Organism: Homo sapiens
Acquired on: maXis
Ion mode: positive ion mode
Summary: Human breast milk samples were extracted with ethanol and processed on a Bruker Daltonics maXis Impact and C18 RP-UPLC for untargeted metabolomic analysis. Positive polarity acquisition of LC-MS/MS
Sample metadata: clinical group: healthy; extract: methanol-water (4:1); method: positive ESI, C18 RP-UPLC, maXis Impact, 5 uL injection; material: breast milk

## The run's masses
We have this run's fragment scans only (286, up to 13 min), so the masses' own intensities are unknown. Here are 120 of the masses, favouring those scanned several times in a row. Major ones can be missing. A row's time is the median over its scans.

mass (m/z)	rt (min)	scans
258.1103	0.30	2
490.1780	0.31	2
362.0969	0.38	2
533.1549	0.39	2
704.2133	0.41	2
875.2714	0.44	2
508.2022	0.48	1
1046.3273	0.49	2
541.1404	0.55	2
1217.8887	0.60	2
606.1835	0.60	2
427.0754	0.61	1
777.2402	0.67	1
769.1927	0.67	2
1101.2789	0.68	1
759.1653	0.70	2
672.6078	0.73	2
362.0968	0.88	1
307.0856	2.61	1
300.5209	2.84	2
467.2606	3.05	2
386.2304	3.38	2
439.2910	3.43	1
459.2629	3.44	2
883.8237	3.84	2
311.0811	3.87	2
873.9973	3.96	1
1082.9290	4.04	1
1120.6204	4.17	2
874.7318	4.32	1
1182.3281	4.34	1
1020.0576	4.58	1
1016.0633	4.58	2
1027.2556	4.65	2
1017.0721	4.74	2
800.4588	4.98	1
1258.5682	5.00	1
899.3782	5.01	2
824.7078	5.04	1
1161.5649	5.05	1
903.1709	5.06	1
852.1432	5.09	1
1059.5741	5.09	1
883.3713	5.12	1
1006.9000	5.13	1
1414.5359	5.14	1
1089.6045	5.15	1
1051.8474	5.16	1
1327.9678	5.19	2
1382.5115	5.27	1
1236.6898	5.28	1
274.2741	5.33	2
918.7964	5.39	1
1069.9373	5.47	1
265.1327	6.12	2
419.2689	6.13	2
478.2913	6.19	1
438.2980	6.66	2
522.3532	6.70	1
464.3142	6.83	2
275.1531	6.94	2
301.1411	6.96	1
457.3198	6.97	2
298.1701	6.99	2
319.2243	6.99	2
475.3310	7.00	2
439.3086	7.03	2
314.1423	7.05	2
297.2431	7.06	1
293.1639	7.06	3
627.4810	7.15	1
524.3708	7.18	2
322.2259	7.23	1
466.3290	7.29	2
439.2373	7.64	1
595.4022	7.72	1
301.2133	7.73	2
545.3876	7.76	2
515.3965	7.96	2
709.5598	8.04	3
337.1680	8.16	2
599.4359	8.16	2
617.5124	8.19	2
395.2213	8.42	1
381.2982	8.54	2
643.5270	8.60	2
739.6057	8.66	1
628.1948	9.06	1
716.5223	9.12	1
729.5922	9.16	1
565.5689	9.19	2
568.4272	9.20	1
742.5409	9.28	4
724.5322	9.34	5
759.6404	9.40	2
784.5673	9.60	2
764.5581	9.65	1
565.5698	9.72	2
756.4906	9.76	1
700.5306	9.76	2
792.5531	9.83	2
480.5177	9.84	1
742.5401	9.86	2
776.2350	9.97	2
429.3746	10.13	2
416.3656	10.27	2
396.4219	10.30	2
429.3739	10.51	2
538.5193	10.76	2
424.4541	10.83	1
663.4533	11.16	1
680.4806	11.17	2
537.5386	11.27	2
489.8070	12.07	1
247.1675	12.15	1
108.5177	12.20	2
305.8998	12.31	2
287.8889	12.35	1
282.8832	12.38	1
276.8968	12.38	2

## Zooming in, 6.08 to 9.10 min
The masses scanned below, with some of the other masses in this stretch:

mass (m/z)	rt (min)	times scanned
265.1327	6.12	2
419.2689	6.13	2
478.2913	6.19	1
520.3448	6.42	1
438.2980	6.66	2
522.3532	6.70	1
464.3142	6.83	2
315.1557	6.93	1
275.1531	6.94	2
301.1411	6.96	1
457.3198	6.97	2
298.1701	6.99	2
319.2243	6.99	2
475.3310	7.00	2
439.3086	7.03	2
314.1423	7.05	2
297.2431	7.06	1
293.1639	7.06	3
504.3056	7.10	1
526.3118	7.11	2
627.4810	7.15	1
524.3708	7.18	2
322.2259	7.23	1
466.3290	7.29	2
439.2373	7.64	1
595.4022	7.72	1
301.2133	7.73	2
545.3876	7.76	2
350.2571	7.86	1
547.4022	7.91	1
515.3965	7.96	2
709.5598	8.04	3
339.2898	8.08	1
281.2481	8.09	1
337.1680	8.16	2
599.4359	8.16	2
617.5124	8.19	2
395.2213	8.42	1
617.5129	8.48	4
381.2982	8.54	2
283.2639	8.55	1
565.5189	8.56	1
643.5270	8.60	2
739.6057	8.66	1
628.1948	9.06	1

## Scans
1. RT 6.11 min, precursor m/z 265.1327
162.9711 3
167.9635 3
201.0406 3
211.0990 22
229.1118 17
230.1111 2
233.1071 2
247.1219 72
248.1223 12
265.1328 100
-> Ion formula probably C17H17N2O+. This scan alone may not settle the call.
Peaks:
  211.0990 C14H13NO+•
  247.1219 C17H15N2+
  265.1328 precursor

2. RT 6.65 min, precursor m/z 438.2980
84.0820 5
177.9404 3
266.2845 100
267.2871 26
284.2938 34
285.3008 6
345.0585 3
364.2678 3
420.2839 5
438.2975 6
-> Probably LPE O-16:1, C21H44NO6P, as [M+H]+. This scan alone may not settle the call.
Peaks:
  266.2845 C18H36N+
  284.2938 C18H38NO+
  438.2975 precursor

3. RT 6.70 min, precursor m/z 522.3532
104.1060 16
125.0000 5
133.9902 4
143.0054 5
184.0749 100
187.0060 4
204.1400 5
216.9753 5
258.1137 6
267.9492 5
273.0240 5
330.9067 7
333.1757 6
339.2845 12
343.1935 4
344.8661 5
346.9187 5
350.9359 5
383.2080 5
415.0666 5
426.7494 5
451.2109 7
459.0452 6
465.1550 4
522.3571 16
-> Ion formula probably C26H53NO7P+. Class: Glycerophospholipids.
Peaks:
  104.1060 C5H14NO+
  125.0000 C2H6O4P+
  184.0749 C12H10NO+
  522.3571 precursor

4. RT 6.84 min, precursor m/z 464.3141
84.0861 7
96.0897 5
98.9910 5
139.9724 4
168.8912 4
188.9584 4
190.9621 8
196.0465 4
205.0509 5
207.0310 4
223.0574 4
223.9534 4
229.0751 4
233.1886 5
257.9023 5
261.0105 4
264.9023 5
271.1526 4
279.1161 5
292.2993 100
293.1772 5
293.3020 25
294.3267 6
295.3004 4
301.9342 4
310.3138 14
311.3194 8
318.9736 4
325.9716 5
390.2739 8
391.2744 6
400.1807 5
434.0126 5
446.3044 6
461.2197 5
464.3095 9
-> Probably LPE O-18:2, C23H46NO6P, as [M+H]+.
Peaks:
  292.2993 C20H38N+
  446.3044 C23H45NO5P+
  464.3095 precursor

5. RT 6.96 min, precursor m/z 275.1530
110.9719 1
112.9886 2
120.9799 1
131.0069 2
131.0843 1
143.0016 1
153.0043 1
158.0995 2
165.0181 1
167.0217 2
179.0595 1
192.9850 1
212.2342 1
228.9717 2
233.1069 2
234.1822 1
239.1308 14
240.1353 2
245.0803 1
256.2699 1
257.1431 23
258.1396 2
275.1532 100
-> Losses from the precursor: H2O to 257.1431, 2 H2O to 239.1308.

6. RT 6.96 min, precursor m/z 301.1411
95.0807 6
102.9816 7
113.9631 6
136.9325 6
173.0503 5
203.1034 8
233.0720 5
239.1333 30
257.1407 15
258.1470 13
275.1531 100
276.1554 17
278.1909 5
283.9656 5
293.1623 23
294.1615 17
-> The ion is C16H22NaO4+. This ion alone may not settle the call. Much of the strong signal is not assigned to this ion.

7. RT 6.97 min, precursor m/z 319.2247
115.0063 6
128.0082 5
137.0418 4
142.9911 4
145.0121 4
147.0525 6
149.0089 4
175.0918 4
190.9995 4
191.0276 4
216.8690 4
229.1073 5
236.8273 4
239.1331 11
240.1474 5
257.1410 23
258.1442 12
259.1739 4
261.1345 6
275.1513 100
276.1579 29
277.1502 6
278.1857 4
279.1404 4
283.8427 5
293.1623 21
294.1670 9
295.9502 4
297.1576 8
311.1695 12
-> The ion is C18H32NaO3+. This ion alone may not settle the call. Much of the strong signal is not assigned to this ion.

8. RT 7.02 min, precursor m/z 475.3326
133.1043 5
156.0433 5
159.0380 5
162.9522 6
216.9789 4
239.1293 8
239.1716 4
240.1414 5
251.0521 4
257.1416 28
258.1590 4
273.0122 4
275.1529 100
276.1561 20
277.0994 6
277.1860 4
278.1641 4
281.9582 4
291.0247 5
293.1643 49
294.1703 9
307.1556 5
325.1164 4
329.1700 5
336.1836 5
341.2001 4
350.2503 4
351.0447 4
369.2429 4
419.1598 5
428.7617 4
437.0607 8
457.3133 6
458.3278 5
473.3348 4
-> Tentative formulas, best first: C31H43N2O2+ 0.10.

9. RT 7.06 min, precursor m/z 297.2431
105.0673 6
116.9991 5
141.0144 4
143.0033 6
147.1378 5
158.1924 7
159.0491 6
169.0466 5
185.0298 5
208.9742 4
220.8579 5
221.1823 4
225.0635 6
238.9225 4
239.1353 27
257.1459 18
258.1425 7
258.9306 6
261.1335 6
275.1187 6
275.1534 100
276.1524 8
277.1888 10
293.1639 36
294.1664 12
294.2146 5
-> Ion formula probably C18H33O3+. This scan alone may not settle the call. Much of the strong signal is not assigned to this ion.

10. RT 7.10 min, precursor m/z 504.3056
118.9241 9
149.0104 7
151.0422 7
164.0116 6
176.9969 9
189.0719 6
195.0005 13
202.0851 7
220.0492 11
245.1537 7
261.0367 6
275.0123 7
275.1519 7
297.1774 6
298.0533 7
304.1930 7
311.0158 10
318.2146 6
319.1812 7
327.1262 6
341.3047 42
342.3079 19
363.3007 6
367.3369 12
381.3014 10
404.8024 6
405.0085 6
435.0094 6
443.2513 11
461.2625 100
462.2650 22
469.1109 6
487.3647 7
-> Probably LPE 18:0, C23H48NO7P, as [M+Na]+.
Peaks:
  245.1537 C16H21O2+
  341.3047 C21H41O3+
  363.3007 C20H44O3P+
  443.2513 C21H41NaO6P+
  461.2625 C21H43NaO7P+

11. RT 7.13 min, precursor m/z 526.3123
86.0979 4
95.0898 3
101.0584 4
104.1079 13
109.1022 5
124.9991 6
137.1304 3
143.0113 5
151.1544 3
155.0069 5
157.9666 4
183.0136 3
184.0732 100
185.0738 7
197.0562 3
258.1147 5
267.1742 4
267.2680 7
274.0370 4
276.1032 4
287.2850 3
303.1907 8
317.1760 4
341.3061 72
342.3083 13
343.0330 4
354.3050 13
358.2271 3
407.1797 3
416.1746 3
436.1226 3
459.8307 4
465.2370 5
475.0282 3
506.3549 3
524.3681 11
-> Tentatively the lipid LPS 18:0 (C24H48NO9P, [M+H]+).
Peaks:
  104.1079 C5H14NO+
  124.9991 C2H6O4P+
  143.0113 C2H8O5P+
  184.0732 C5H15NO4P+
  267.2680 C18H35O+
  341.3061 C21H41O3+

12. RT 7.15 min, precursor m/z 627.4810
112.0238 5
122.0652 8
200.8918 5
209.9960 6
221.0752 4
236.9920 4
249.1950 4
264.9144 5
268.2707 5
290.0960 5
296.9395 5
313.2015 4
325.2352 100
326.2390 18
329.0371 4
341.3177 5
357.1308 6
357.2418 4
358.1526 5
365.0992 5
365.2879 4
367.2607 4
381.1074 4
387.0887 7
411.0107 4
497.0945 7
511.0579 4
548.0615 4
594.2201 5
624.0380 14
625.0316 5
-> The ion is C34H68NaO8+. This scan alone may not settle the call.
Peaks:
  313.2015 C17H29O5+
  325.2352 C17H34NaO4+
  365.2879 C19H41O6+

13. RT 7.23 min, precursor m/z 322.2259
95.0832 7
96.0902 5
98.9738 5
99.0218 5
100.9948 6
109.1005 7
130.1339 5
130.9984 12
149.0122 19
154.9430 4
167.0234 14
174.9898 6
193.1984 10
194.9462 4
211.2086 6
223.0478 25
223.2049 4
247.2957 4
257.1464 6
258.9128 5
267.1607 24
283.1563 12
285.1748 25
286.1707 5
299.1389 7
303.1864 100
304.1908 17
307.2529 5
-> Fragments with one fitting formula: 130.1339 C6H16N3+, 109.1005 C8H13+.

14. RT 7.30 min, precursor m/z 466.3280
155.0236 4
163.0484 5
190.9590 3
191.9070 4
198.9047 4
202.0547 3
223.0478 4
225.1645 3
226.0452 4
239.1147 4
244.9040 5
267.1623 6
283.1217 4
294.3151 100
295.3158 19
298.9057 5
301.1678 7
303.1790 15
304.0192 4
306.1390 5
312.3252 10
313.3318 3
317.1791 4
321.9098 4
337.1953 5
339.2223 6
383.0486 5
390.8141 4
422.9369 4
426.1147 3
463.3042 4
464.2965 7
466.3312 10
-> Probably LPE O-18:1, C23H48NO6P, as [M+H]+.
Peaks:
  294.3151 C20H40N+
  312.3252 C20H42NO+
  466.3312 precursor

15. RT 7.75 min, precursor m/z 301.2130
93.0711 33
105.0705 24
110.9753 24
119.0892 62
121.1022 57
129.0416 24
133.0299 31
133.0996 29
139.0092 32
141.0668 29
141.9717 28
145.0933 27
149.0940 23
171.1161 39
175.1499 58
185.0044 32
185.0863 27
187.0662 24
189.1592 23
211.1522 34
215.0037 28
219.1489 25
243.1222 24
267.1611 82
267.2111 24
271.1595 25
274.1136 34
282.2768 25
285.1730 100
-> Ion formula probably C18H30NaO2+. This scan alone may not settle the call. Much of the strong signal is not assigned to this ion.

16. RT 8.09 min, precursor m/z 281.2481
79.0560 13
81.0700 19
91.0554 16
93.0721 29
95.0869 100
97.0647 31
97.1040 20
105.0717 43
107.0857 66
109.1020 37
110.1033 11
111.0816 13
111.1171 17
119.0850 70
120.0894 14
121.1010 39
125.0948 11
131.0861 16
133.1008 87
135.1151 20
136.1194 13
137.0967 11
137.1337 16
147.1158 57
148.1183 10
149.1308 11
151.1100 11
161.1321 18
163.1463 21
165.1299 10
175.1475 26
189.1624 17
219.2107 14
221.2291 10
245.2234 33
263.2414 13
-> The ion is C18H33O2+. This scan alone may not settle the call.

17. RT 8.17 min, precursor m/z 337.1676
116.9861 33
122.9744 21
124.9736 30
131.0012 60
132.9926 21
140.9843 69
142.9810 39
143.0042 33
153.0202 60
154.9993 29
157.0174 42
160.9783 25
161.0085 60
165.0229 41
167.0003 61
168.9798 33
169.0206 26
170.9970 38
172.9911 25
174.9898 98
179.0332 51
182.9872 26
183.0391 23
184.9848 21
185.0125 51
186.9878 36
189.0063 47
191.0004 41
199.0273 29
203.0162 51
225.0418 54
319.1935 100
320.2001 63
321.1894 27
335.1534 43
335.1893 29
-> Likely metal adduct ion. This scan alone may not settle the call.

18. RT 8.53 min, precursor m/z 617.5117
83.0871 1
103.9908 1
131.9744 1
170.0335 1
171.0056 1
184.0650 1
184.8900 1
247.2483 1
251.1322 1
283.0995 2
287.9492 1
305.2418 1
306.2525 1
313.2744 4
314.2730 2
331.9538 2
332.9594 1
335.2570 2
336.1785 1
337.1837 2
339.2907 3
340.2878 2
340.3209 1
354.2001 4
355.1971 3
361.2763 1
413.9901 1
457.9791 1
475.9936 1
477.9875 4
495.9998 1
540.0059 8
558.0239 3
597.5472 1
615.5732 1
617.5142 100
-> The ion is C37H70NaO5+. This scan alone may not settle the call.

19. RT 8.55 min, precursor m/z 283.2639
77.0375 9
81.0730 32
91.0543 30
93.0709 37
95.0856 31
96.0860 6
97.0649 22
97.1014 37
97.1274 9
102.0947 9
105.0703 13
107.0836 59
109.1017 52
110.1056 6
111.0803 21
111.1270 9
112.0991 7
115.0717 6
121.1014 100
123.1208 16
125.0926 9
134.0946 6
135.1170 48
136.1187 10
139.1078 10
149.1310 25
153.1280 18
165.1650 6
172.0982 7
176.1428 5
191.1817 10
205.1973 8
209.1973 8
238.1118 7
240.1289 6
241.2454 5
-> Ion C18H35O2+, likely [M+H]+ of C18H34O2; structure open.
Peaks:
  91.0543 C7H7+
  95.0856 C7H11+
  97.0649 C6H9O+
  97.1014 C7H13+
  105.0703 C8H9+
  109.1017 C8H13+
  111.0803 C7H11O+
  121.1014 C9H13+
  135.1170 C10H15+
  153.1280 C10H17O+

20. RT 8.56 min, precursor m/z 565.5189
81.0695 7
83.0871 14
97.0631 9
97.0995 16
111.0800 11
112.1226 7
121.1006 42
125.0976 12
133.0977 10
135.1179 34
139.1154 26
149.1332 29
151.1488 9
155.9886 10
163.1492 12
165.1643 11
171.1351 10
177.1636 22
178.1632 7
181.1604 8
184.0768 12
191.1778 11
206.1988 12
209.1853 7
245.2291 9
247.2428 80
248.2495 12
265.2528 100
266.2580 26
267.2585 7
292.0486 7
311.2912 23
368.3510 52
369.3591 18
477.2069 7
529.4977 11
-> Comes out with scan 19, and the two masses fit one molecule, C18H34O2, as [M+H]+ there and [2M+H]+ here. The ion is then C36H69O4+.
Peaks:
  81.0695 C6H9+
  111.0800 C7H11O+
  121.1006 C9H13+
  149.1332 C11H17+
  151.1488 C11H19+
  165.1643 C12H21+
  177.1636 C13H21+
  247.2428 C18H31+
  265.2528 C18H33O+
  529.4977 C36H65O2+

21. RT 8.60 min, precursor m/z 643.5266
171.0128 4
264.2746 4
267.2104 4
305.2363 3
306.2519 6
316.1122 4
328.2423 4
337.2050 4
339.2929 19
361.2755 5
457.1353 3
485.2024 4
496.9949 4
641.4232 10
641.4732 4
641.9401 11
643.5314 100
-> Ion formula probably C41H71O5+. This scan alone may not settle the call.

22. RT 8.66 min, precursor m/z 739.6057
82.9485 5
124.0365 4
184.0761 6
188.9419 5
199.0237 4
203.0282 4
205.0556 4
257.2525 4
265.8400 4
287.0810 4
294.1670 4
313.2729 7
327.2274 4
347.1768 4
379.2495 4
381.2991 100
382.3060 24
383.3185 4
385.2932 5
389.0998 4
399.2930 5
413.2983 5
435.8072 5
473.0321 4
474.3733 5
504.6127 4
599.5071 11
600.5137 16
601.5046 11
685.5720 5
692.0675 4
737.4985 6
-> The ion is C42H84NaO8+. This scan alone may not settle the call.
Peaks:
  313.2729 C19H37O3+
  601.5046 C35H69O7+

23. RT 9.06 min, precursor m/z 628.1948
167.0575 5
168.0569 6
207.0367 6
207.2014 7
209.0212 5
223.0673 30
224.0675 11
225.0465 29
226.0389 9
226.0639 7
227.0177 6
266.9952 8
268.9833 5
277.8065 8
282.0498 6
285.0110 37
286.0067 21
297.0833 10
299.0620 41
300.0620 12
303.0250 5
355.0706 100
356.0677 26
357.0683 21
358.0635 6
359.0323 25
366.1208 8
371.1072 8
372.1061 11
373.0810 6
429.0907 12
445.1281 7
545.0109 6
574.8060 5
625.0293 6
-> Likely siloxane background ion.

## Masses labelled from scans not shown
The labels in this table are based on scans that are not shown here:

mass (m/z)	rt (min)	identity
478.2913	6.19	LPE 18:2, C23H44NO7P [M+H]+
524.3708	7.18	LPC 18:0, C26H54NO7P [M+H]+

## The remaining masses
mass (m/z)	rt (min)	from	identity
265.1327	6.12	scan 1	tentatively C17H17N2O+
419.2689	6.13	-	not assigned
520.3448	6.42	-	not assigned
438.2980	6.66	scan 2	likely LPE O-16:1, C21H44NO6P [M+H]+
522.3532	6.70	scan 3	tentatively C26H53NO7P+
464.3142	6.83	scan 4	likely LPE O-18:2, C23H46NO6P [M+H]+
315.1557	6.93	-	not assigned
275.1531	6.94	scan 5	not assigned
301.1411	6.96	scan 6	probably C16H22NaO4+ (the spectrum may be mixed)
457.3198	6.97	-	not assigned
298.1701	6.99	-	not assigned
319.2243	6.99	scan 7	probably C18H32NaO3+ (the spectrum may be mixed)
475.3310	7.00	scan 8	not assigned
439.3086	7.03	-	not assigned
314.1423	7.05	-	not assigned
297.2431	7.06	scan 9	tentatively C18H33O3+ (the spectrum may be mixed)
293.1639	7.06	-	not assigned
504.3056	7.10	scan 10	likely LPE 18:0, C23H48NO7P [M+Na]+
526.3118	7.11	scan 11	tentatively LPS 18:0, C24H48NO9P [M+H]+
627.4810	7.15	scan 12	probably C34H68NaO8+
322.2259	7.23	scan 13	not assigned
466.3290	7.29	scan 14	likely LPE O-18:1, C23H48NO6P [M+H]+
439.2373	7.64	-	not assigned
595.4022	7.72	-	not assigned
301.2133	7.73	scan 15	tentatively C18H30NaO2+ (the spectrum may be mixed)
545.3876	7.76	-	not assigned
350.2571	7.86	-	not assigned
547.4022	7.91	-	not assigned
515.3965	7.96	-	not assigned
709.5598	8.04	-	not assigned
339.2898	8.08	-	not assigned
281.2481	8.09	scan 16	probably C18H33O2+
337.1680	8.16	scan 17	probably a metal adduct ion
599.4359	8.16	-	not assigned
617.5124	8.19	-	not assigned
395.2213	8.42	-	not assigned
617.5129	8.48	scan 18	probably C37H70NaO5+
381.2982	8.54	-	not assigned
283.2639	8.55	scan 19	probably C18H34O2 [M+H]+
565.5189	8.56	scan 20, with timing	probably [2M+H]+ of the molecule that gives 283.2639 (C18H34O2)
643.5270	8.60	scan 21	tentatively C41H71O5+
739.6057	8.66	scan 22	probably C42H84NaO8+
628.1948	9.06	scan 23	probably a siloxane background ion

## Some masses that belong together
- At 8.55 min, 2 masses probably come from one molecule, C18H34O2: 283.2639 [M+H]+ and 565.5189 [2M+H]+.